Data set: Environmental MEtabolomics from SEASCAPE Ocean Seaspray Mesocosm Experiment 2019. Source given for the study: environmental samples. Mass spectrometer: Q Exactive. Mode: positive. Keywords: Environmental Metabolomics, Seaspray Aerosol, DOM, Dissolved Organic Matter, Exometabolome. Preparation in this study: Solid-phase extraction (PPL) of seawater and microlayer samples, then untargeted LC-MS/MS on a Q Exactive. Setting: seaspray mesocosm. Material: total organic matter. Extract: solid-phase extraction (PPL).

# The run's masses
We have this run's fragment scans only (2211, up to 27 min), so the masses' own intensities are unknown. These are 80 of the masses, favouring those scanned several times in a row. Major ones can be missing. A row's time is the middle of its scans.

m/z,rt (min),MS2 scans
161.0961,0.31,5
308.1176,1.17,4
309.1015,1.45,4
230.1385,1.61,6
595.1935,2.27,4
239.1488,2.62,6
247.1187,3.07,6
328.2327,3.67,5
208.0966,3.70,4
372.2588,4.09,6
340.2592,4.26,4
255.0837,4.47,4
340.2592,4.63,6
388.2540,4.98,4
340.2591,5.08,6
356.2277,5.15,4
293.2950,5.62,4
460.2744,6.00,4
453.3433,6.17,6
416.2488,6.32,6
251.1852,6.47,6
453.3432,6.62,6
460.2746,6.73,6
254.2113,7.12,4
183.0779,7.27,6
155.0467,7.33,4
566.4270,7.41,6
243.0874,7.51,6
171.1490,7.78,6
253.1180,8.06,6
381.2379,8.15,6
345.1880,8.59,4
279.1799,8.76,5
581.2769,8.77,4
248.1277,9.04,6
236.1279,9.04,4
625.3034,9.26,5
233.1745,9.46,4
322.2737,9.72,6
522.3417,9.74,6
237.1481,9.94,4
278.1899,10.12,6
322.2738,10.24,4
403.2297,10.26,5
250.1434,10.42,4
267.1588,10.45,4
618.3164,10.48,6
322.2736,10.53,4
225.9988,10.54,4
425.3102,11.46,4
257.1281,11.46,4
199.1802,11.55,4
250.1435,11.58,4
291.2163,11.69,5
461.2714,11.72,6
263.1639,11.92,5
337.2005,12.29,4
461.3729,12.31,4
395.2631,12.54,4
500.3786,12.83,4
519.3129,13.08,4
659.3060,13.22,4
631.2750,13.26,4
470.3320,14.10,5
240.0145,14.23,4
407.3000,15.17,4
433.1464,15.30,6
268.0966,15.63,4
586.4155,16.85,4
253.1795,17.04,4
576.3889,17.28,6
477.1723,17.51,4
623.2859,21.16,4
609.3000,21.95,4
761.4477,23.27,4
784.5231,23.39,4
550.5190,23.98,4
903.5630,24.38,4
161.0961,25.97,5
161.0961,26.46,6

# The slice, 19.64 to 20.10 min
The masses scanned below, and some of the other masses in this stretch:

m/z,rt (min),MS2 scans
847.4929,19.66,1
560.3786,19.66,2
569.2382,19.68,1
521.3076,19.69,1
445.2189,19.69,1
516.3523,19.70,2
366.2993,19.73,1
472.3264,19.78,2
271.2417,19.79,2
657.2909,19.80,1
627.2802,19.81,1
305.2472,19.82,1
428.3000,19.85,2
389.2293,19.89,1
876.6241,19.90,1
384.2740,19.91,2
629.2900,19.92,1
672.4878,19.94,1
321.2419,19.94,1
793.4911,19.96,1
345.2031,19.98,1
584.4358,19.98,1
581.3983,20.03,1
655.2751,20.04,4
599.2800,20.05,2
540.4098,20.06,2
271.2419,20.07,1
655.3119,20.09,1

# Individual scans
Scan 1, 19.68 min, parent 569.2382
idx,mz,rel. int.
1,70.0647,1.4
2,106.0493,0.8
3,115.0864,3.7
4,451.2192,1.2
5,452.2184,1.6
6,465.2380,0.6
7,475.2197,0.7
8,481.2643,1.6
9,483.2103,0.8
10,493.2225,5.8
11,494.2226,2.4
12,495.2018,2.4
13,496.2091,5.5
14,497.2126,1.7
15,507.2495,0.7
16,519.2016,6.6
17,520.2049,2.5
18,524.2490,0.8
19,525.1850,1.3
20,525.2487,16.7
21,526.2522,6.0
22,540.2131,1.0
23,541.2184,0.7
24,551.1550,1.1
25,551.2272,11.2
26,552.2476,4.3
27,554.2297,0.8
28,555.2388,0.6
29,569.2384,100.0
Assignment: Likely formula C32H32N4O6 ([M+H]+, ion C32H33N4O6+). Estimated probability 0.92. Class: Tetrapyrroles and derivatives.
Fragment ions: 569.2384 C32H33N4O6+ precursor | 551.2272 C32H31N4O5+ | 540.2131 C31H30N3O6+ | 525.2487 C31H33N4O4+ | 519.2016 C31H27N4O4+ | 496.2091 C29H28N4O4+• | 495.2018 C29H27N4O4+ | 493.2225 C30H29N4O3+ | 115.0864 C5H11N2O+ | 106.0493 C3H8NO3+ | 70.0647 C4H8N+

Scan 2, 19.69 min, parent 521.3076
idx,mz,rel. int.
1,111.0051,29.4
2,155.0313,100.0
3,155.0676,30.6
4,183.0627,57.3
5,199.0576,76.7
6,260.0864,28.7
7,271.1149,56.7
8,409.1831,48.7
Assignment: Tentative composition C27H46NaO8+. This scan alone may not settle the call. Estimated probability 0.75.
Fragment ions: 409.1831 C19H30NaO8+ | 271.1149 C11H20NaO6+ | 199.0576 C7H12NaO5+ | 183.0627 C7H12NaO4+ | 155.0676 C6H12NaO3+ | 155.0313 C5H8NaO4+ | 111.0051 C3H4NaO3+

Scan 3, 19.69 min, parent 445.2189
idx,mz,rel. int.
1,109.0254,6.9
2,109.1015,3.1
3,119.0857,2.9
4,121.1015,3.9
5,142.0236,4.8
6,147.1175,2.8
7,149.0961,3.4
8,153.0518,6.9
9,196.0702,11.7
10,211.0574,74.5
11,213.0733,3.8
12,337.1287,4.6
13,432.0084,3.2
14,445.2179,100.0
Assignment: Likely formula C23H34O7 ([M+Na]+, ion C23H34NaO7+). Estimated probability 0.94.
Fragment ions: 445.2179 C23H34NaO7+ precursor | 337.1287 C17H21O7+ | 213.0733 C8H14NaO5+ | 211.0574 C8H12NaO5+ | 153.0518 C6H10NaO3+ | 149.0961 C10H13O+ | 121.1015 C9H13+ | 109.1015 C8H13+ | 109.0254 C4H6NaO2+

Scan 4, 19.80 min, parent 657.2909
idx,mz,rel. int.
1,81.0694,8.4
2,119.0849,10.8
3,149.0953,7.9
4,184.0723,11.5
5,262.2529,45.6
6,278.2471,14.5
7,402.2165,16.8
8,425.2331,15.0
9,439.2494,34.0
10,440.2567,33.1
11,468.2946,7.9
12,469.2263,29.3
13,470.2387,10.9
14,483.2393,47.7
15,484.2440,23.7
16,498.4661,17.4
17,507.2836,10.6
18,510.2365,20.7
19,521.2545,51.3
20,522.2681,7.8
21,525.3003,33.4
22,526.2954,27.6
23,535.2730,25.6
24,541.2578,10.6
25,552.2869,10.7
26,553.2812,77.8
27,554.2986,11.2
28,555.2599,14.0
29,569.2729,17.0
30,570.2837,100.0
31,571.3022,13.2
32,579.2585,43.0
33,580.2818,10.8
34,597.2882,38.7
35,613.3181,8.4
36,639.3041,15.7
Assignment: Small ions: 119.0849 C9H11+, 81.0694 C6H9+. Formula: undetermined. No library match.

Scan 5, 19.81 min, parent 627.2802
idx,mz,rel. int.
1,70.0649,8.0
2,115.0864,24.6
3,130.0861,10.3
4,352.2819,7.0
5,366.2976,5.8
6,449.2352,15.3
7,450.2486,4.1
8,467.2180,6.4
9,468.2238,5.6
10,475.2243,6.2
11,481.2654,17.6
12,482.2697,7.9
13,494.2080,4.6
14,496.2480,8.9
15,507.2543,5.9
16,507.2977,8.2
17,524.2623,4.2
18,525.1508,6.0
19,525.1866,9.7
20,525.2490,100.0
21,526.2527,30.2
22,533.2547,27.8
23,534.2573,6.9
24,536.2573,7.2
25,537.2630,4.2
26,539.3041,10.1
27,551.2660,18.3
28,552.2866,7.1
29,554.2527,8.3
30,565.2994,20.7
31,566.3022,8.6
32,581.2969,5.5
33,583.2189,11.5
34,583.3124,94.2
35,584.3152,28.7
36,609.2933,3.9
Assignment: The ion is C35H39N4O7+. This scan alone may not settle the call.

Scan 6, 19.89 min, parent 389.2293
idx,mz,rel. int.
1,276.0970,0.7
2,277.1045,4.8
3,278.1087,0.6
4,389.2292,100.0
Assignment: Tentative composition C21H34NaO5+. Estimated probability 0.53.
Fragment ions: 389.2292 C21H34NaO5+ precursor | 277.1045 C13H18NaO5+ | 276.0970 C13H17NaO5+•

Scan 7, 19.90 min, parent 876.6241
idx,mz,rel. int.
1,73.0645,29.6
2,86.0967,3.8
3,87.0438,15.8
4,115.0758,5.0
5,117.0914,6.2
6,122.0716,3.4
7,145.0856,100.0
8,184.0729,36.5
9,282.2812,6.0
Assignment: Small ions: 145.0856 C7H13O3+, 87.0438 C4H7O2+, 73.0645 C4H9O+. Formula: undetermined. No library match.

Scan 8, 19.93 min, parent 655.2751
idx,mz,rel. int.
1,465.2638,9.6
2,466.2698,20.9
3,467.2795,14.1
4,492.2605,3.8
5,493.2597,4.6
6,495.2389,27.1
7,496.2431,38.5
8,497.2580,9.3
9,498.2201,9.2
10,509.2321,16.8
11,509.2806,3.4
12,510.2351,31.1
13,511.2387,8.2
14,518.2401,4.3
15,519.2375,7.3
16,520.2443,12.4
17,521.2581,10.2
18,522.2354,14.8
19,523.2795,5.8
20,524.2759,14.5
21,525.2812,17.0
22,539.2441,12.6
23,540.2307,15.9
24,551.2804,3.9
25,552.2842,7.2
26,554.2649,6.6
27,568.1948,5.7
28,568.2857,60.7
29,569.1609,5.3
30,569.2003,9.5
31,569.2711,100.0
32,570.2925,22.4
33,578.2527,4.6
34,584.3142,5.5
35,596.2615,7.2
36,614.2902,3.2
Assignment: Tentative composition C36H39N4O8+. This scan alone may not settle the call.

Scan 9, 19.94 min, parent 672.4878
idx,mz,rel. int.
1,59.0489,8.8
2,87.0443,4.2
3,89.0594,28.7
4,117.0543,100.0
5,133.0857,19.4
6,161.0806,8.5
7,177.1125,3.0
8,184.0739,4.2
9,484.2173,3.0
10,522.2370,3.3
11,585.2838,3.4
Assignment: Tentatively CCCCCCCCCCCCOCCOCCOCCOCCOCCOCCOCCOCCOCCOCC(=O)OC or a related isomer (C33H66O12, [M+NH4]+). Estimated probability 0.69. Class: Carboxylic acids and derivatives.
Fragment ions: 161.0806 C7H13O4+ | 133.0857 C6H13O3+ | 117.0543 C5H9O3+ | 89.0594 C4H9O2+ | 87.0443 C4H7O2+ | 59.0489 C3H7O+

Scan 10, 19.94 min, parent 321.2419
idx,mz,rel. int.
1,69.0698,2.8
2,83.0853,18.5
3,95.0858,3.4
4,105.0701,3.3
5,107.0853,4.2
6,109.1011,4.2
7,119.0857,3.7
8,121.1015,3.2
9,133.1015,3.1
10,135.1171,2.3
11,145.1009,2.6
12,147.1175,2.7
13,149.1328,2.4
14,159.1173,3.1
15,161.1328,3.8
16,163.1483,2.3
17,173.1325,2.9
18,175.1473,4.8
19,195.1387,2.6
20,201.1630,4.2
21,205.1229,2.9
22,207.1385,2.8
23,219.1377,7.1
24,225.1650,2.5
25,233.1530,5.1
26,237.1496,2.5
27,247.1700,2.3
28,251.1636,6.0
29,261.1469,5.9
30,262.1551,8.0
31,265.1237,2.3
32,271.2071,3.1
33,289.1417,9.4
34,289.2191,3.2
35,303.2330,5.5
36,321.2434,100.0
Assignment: Likely formula C20H32O3 ([M+H]+, ion C20H33O3+). Estimated probability 0.73.
Fragment ions: 321.2434 C20H33O3+ precursor | 251.1636 C15H23O3+ | 247.1700 C16H23O2+ | 233.1530 C15H21O2+ | 219.1377 C14H19O2+ | 207.1385 C13H19O2+ | 205.1229 C13H17O2+ | 201.1630 C15H21+ | 195.1387 C12H19O2+ | 175.1473 C13H19+ | 173.1325 C13H17+ | 163.1483 C12H19+ | 161.1328 C12H17+ | 159.1173 C12H15+ | 149.1328 C11H17+ | 147.1175 C11H15+ | 145.1009 C11H13+ | 135.1171 C10H15+ | 133.1015 C10H13+ | 121.1015 C9H13+ | 119.0857 C9H11+ | 109.1011 C8H13+ | 107.0853 C8H11+ | 105.0701 C8H9+ | 95.0858 C7H11+ | 83.0853 C6H11+ | 69.0698 C5H9+

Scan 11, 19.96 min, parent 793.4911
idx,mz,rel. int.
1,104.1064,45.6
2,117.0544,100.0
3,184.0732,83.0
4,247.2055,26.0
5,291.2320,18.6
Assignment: Small ions: 117.0544 C5H9O3+, 104.1064 C5H14NO+. Often a marker: 104.1064 (choline); isomers are possible. Formula: undetermined. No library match.

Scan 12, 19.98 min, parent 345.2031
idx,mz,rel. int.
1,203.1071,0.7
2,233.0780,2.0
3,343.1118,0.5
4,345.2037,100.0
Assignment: Tentative composition C19H30NaO4+. Estimated probability 0.88.
Fragment ions: 345.2037 C19H30NaO4+ precursor | 233.0780 C11H14NaO4+ | 203.1071 C13H15O2+

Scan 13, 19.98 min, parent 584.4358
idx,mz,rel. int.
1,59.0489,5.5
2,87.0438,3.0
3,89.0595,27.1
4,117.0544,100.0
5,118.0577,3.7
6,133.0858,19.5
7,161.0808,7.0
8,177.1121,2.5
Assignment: Tentatively CCCCCCCCCCCCOCCOCCOCCOCCOCCOCCOCCOCC(=O)OC or a related isomer (C29H58O10, [M+NH4]+). Estimated probability 0.62. Class: Carboxylic acids and derivatives.
Fragment ions: 161.0808 C7H13O4+ | 133.0858 C6H13O3+ | 117.0544 C5H9O3+ | 89.0595 C4H9O2+ | 59.0489 C3H7O+

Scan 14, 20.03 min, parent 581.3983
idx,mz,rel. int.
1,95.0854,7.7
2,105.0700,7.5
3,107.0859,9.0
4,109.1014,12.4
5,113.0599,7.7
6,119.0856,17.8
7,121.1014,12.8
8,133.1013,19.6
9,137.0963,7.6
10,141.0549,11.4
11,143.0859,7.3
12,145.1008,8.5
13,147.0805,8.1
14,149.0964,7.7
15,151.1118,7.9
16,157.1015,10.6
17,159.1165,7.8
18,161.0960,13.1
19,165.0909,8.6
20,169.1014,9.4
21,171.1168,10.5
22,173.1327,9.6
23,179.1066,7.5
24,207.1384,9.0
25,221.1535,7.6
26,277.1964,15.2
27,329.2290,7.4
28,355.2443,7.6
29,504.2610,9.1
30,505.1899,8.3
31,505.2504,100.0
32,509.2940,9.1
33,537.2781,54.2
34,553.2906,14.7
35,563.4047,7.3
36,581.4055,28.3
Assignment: Tentative composition C40H53O3+. Another ion of the same compound would help confirm this. Some main peaks are unassigned, so the spectrum may be mixed.

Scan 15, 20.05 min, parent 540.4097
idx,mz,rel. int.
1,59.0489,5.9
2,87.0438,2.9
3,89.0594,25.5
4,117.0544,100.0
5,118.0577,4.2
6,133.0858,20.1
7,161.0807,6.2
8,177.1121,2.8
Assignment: [M+NH4]+ of C27H54O9; probably CCCCCCCCCCCCOCCOCCOCCOCCOCCOCCOCC(=O)OC or a near isomer. Estimated probability 0.76. Class: Carboxylic acids and derivatives.
Fragment ions: 161.0807 C7H13O4+ | 133.0858 C6H13O3+ | 117.0544 C5H9O3+ | 89.0594 C4H9O2+ | 59.0489 C3H7O+

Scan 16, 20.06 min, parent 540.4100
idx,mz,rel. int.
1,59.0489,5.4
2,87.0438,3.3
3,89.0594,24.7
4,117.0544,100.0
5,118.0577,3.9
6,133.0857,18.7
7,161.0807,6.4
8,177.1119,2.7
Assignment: [M+NH4]+ of C27H54O9; probably CCCCCCCCCCCCOCCOCCOCCOCCOCCOCCOCC(=O)OC or a near isomer. Estimated probability 0.76. Class: Carboxylic acids and derivatives.
Fragment ions: 161.0807 C7H13O4+ | 133.0857 C6H13O3+ | 117.0544 C5H9O3+ | 89.0594 C4H9O2+ | 59.0489 C3H7O+

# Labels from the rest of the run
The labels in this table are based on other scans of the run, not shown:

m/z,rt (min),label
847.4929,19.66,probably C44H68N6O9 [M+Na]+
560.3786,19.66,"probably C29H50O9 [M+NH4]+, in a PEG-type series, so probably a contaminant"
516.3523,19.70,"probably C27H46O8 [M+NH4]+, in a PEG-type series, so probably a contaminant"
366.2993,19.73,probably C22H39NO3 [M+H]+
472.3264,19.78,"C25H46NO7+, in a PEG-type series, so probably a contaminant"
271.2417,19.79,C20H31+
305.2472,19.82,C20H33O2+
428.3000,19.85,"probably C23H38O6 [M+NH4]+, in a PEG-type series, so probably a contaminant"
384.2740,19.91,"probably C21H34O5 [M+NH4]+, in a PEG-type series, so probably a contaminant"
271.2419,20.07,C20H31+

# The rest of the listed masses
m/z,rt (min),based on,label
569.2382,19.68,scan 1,probably C32H32N4O6 [M+H]+
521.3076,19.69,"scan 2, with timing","probably [M+Na]+ of the molecule that gives 516.3523 (C27H46O8), in a PEG-type series, so probably a contaminant"
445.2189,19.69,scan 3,probably C23H34O7 [M+Na]+
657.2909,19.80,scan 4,unassigned
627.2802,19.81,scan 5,probably C35H39N4O7+
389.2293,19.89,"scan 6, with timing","probably [M+Na]+ of the molecule that gives 384.2740 (C21H34O5), in a PEG-type series, so probably a contaminant"
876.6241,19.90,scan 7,unassigned
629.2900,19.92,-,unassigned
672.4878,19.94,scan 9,"tentatively CCCCCCCCCCCCOCCOCCOCCOCCOCCOCCOCCOCCOCCOCC(=O)OC or an isomer, C33H66O12 [M+NH4]+, usually a lab contaminant"
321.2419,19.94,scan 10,probably C20H32O3 [M+H]+
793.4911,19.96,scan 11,unassigned
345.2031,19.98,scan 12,tentatively C19H30NaO4+
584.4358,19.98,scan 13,"tentatively CCCCCCCCCCCCOCCOCCOCCOCCOCCOCCOCCOCC(=O)OC or an isomer, C29H58O10 [M+NH4]+, usually a lab contaminant"
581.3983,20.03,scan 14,tentatively C40H53O3+ (the spectrum may be mixed)
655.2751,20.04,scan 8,tentatively C36H39N4O8+
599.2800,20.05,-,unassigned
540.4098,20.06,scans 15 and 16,"likely CCCCCCCCCCCCOCCOCCOCCOCCOCCOCCOCC(=O)OC or an isomer, C27H54O9 [M+NH4]+, usually a lab contaminant"
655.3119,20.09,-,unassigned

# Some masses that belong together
- At 19.70 min, 2 masses probably come from one molecule, C27H46O8, in a PEG-type series, so probably a contaminant: 516.3523 [M+NH4]+ and 521.3076 [M+Na]+.
- At 19.91 min, 2 masses probably come from one molecule, C21H34O5, in a PEG-type series, so probably a contaminant: 384.2740 [M+NH4]+ and 389.2293 [M+Na]+.